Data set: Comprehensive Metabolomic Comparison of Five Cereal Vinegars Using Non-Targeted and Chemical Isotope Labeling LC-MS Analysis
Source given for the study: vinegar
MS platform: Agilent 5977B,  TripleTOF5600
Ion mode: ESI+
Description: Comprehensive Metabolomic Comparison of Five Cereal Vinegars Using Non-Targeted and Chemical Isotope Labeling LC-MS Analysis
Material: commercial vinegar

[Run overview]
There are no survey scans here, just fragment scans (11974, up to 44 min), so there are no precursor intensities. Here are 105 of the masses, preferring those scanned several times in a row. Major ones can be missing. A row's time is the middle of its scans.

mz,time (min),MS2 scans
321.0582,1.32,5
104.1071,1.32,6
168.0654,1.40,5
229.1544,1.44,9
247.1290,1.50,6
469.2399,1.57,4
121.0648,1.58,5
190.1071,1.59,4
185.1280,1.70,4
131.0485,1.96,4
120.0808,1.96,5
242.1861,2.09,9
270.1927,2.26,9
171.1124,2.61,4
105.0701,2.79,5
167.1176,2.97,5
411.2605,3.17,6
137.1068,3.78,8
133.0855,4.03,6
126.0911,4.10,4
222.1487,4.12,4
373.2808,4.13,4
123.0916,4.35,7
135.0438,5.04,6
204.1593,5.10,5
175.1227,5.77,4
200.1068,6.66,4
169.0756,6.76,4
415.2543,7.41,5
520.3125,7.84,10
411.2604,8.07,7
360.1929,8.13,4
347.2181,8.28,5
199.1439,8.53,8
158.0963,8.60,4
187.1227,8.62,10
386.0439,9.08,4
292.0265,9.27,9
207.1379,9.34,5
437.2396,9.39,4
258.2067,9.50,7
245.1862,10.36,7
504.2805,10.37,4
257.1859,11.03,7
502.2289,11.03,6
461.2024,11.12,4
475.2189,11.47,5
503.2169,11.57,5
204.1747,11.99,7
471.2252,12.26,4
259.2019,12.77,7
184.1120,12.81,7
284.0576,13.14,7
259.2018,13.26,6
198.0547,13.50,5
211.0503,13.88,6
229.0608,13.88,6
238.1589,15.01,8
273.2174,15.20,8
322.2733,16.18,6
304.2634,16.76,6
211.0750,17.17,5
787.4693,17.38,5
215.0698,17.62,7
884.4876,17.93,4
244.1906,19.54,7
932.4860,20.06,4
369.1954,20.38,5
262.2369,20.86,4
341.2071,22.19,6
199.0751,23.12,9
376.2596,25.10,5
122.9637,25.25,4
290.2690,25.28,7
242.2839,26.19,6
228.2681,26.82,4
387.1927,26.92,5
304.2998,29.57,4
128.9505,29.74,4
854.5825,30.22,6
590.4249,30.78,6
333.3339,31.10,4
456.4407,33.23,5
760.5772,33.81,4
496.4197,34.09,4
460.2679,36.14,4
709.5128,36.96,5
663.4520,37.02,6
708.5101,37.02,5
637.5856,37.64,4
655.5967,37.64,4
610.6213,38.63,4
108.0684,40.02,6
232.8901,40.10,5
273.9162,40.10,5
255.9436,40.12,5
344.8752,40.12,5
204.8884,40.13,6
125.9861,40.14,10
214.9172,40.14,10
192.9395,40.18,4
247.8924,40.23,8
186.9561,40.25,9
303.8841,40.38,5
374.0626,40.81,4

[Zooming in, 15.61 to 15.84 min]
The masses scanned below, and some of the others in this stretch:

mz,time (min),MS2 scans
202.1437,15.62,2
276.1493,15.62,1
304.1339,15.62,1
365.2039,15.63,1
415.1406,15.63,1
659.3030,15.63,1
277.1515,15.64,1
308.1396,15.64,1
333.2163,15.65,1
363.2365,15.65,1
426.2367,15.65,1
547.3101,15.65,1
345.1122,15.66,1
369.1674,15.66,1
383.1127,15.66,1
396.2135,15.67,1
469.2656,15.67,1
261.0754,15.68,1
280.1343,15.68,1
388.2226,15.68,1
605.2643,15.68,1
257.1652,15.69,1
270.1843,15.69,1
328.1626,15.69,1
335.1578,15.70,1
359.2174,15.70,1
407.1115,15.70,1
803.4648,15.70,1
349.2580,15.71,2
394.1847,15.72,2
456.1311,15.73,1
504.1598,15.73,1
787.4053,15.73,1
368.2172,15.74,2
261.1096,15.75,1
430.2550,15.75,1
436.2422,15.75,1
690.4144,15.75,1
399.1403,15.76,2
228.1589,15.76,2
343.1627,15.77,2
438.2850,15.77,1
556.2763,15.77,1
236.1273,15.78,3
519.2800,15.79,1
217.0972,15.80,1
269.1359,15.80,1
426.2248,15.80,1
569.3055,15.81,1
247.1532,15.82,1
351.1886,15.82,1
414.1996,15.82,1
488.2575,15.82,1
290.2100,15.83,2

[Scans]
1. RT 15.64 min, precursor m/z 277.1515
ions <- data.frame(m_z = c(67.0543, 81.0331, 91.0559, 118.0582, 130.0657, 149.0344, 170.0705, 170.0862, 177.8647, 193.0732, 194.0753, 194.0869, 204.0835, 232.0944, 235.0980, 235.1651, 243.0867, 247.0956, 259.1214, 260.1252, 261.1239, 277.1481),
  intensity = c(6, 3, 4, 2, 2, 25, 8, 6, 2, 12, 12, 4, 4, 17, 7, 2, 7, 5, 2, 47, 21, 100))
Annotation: Mass differences fit NH3 to 260.1252, C2H7N to 232.0944. Small ions: 67.0543 C5H7+. Formula: undetermined. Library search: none.

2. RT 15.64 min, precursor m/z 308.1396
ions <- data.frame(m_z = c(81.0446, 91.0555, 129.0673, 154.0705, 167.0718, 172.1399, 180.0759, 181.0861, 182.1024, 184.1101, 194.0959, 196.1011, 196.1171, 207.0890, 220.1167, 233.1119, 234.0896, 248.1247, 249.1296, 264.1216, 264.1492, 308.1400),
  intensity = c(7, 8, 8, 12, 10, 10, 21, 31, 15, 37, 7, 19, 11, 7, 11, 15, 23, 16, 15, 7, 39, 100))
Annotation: Mass differences fit CO2 to 264.1492. Small ions: 81.0446 C4H5N2+. Formula: undetermined. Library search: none.

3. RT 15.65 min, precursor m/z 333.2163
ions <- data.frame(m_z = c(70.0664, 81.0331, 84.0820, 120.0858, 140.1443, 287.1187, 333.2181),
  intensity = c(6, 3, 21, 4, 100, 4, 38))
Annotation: Ion C19H29N2O3+, likely [M+H]+ of C19H28N2O3; structure open.
Candidates for C19H28N2O3 [M+H]+, with the chance of each:
0.51 CCCCCN1CCCC1C(=O)NC(Cc1ccccc1)C(=O)O
0.49 none of these
Fragment ions:
70.0664: C4H8N+
84.0820: C5H10N+
140.1443: C9H18N+
333.2181: precursor

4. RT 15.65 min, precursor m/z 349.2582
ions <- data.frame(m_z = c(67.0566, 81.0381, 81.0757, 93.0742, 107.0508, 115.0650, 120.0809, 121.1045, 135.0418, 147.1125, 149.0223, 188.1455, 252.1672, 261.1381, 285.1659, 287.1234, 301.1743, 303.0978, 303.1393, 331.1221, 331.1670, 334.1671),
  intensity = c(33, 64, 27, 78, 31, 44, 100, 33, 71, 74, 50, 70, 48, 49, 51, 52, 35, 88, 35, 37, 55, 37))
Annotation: Small ions: 147.1125 C6H15N2O2+, 120.0809 C8H10N+. Formula: undetermined. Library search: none.

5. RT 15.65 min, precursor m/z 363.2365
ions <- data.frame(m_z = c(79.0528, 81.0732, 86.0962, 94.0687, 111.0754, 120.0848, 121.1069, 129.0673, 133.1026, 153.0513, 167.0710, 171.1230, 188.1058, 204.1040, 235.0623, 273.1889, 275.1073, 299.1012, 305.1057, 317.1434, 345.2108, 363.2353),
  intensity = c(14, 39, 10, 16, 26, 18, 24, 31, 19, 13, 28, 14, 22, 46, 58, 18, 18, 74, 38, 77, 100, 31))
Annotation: Small ions: 86.0962 C5H12N+. Formula: undetermined. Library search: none.

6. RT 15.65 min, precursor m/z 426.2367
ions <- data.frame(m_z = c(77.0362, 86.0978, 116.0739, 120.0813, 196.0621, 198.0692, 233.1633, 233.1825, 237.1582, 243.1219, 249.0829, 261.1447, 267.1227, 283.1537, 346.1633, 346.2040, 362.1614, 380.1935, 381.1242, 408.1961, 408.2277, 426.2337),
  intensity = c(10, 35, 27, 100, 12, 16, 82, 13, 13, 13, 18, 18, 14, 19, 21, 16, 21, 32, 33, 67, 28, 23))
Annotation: Mass differences fit H2O to 408.2277. Small ions: 120.0813 C8H10N+. Formula: undetermined. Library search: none.

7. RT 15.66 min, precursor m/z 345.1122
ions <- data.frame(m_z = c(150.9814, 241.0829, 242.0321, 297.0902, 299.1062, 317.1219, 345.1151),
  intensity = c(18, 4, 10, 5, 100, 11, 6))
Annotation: Mass differences fit CH2O2 to 299.1062. Candidate ion formulas, none certain: C14H21N2O6S+, score 0.10. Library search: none.

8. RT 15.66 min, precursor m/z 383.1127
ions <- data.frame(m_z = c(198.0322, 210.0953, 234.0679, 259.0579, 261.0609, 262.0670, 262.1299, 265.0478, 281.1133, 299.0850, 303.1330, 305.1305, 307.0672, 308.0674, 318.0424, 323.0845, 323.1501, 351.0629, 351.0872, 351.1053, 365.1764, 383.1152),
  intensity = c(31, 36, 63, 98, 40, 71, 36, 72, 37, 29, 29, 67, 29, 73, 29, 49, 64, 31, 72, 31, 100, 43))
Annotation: Mass differences fit CH4O to 351.0872. Formula: undetermined. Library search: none.

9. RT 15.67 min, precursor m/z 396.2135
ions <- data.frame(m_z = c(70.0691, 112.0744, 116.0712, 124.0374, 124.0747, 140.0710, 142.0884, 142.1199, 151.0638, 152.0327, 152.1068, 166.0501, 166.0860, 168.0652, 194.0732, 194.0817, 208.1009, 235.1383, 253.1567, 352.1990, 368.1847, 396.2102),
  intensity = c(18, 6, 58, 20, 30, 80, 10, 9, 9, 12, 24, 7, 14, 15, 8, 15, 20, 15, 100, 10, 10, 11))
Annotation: Mass differences fit C2H4 to 368.1847. Small ions: 116.0712 C5H10NO2+. Candidate ion formulas, none certain: C17H35NO7P+, score 0.27. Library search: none.

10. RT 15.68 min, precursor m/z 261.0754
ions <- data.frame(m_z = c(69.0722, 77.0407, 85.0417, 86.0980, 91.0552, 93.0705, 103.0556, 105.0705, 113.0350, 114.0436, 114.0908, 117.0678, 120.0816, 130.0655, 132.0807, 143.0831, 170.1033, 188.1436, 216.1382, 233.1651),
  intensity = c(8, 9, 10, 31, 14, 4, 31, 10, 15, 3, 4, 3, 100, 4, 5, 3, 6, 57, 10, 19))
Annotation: Small ions: 170.1033 C6H12N5O+, 105.0705 C8H9+, 91.0552 C7H7+. Formula: undetermined. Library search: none.

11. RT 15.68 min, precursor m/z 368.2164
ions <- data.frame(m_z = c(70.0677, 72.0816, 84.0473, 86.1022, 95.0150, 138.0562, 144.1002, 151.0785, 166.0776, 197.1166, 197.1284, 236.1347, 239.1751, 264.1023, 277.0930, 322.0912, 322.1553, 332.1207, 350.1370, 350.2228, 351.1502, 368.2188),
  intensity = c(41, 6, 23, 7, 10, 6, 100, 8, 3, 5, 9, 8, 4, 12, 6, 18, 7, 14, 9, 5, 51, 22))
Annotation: Ion formula probably C18H30N3O5+. This scan alone may not settle the call. Much of the strong signal is not assigned to this ion.

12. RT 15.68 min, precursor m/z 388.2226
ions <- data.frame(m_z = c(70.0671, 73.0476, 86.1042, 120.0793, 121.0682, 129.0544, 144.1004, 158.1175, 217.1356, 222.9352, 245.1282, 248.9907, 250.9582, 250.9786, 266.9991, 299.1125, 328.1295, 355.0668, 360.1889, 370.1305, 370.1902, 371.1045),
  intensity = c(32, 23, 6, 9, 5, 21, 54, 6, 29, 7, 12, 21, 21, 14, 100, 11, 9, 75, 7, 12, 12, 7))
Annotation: Ion C21H30N3O4+, likely [M+H]+ of C21H29N3O4; structure open. Much of the strong signal is not assigned to this ion.

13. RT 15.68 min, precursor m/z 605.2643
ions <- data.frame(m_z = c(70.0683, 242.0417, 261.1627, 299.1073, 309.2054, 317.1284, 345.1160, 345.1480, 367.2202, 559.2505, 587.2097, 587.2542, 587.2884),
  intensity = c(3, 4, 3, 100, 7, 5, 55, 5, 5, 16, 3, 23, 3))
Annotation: Mass differences fit H2O to 587.2542. Candidate ion formulas, none certain: C29H41N4O8S+, score 0.08. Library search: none.

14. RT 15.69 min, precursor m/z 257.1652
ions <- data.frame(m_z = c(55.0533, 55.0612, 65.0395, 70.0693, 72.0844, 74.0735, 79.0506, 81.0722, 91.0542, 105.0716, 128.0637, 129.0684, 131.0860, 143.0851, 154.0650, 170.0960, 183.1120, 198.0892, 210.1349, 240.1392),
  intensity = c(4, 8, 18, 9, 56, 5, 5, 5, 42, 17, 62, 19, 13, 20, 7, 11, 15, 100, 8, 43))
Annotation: Ion C16H21N2O+, likely [M+H]+ of C16H20N2O; structure open. Much of the strong signal is not assigned to this ion.

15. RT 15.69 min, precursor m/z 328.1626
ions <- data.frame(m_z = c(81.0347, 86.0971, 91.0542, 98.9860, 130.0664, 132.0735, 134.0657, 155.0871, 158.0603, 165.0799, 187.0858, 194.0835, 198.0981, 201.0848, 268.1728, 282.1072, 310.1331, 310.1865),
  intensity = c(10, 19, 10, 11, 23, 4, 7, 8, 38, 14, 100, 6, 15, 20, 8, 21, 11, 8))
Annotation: Best formula C16H20F3N3O as [M+H]+; not identified further.
Fragment ions:
81.0347: C5H5O+
86.0971: C5H12N+
91.0542: C7H7+
155.0871: C9H12FO+
158.0603: C10H8NO+
187.0858: C11H11N2O+
201.0848: C9H11F2N2O+

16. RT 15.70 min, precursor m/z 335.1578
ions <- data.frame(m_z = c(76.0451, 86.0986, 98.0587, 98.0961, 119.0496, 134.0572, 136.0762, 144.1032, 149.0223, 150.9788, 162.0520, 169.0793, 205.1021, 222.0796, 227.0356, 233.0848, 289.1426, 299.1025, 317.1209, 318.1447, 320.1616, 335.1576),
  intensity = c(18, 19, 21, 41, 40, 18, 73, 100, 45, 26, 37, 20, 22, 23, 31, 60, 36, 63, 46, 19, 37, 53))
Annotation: Small ions: 144.1032 C7H14NO2+, 98.0961 C6H12N+. Formula: undetermined. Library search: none.

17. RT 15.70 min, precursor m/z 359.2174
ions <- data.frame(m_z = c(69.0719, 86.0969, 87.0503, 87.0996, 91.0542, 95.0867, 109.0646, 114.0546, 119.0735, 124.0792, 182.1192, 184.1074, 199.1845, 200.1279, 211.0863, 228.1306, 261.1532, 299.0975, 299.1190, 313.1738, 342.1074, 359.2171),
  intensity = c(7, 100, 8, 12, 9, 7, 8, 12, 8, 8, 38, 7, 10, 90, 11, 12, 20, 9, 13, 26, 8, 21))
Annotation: Ion formula probably C17H31N2O6+.
Fragment ions:
86.0969: C5H12N+
91.0542: C7H7+
95.0867: C7H11+
109.0646: C7H9O+
114.0546: C5H8NO2+
200.1279: C10H18NO3+
359.2171: precursor

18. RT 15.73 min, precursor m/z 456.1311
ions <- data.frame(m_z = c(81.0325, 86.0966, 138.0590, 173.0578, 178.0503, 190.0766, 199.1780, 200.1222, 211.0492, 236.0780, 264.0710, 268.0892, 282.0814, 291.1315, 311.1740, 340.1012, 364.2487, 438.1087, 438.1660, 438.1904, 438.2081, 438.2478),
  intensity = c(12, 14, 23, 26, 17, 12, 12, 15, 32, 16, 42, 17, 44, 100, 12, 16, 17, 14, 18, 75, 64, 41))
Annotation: Small ions: 86.0966 C5H12N+. Formula: undetermined. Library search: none.

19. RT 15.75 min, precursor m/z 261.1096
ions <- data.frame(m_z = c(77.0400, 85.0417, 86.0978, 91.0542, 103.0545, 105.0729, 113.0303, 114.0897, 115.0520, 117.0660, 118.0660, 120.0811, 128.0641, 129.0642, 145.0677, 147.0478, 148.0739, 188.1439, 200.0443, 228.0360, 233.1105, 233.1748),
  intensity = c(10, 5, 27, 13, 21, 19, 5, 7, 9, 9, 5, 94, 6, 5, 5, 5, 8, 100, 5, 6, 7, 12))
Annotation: Small ions: 120.0811 C8H10N+, 103.0545 C8H7+, 91.0542 C7H7+. Formula: undetermined. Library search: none.

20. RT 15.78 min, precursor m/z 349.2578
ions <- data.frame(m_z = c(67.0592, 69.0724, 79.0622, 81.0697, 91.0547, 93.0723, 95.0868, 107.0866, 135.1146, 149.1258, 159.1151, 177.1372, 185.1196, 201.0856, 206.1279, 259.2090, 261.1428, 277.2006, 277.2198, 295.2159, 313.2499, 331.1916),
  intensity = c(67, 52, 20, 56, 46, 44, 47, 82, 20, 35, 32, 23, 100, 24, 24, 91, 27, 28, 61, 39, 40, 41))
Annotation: Ion formula probably C18H37O6+.

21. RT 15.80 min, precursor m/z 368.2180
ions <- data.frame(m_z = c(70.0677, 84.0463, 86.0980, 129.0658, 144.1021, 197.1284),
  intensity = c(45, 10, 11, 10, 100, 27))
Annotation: Ion C18H30N3O5+, likely [M+H]+ of C18H29N3O5; structure open.
Candidates for C18H29N3O5 [M+H]+, with the chance of each:
0.10 CCOC(=O)C1CCCN1C(=O)C(NC(=O)C1CCC(=O)N1)C(C)CC (in silico)
0.90 none of these
Fragment ions:
129.0658: C5H9N2O2+
144.1021: C7H14NO2+
197.1284: C10H17N2O2+

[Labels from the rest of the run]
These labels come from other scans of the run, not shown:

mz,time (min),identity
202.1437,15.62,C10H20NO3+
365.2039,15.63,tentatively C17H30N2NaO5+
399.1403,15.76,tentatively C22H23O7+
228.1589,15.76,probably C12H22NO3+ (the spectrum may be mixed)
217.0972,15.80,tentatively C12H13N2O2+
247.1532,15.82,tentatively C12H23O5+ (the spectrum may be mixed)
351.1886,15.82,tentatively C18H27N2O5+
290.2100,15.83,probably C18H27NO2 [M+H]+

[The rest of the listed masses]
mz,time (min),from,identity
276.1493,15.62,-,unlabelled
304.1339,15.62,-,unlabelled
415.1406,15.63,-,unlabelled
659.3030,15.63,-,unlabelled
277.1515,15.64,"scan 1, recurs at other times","unlabelled (perhaps background, or a peak's tail)"
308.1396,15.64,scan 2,unlabelled
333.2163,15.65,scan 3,probably C19H28N2O3 [M+H]+
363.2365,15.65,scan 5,unlabelled
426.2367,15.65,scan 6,unlabelled
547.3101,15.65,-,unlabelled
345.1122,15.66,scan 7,unlabelled
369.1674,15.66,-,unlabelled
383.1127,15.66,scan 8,unlabelled
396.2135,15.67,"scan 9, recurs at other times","unlabelled (perhaps background, or a peak's tail)"
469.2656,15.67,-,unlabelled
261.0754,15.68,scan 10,unlabelled
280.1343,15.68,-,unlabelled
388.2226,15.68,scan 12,probably C21H29N3O4 [M+H]+ (the spectrum may be mixed)
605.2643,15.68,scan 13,unlabelled
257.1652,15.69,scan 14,probably C16H20N2O [M+H]+ (the spectrum may be mixed)
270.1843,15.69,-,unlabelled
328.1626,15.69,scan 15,probably C16H20F3N3O [M+H]+
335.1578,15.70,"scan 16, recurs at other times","unlabelled (perhaps background, or a peak's tail)"
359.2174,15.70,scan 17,tentatively C17H31N2O6+
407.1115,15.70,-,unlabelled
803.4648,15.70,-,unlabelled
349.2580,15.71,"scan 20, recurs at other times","tentatively C18H37O6+ (perhaps background, or a peak's tail)"
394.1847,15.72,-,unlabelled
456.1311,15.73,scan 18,unlabelled
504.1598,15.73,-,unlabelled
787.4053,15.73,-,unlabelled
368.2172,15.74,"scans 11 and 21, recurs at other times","probably C18H29N3O5 [M+H]+ (perhaps background, or a peak's tail)"
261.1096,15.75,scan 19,unlabelled
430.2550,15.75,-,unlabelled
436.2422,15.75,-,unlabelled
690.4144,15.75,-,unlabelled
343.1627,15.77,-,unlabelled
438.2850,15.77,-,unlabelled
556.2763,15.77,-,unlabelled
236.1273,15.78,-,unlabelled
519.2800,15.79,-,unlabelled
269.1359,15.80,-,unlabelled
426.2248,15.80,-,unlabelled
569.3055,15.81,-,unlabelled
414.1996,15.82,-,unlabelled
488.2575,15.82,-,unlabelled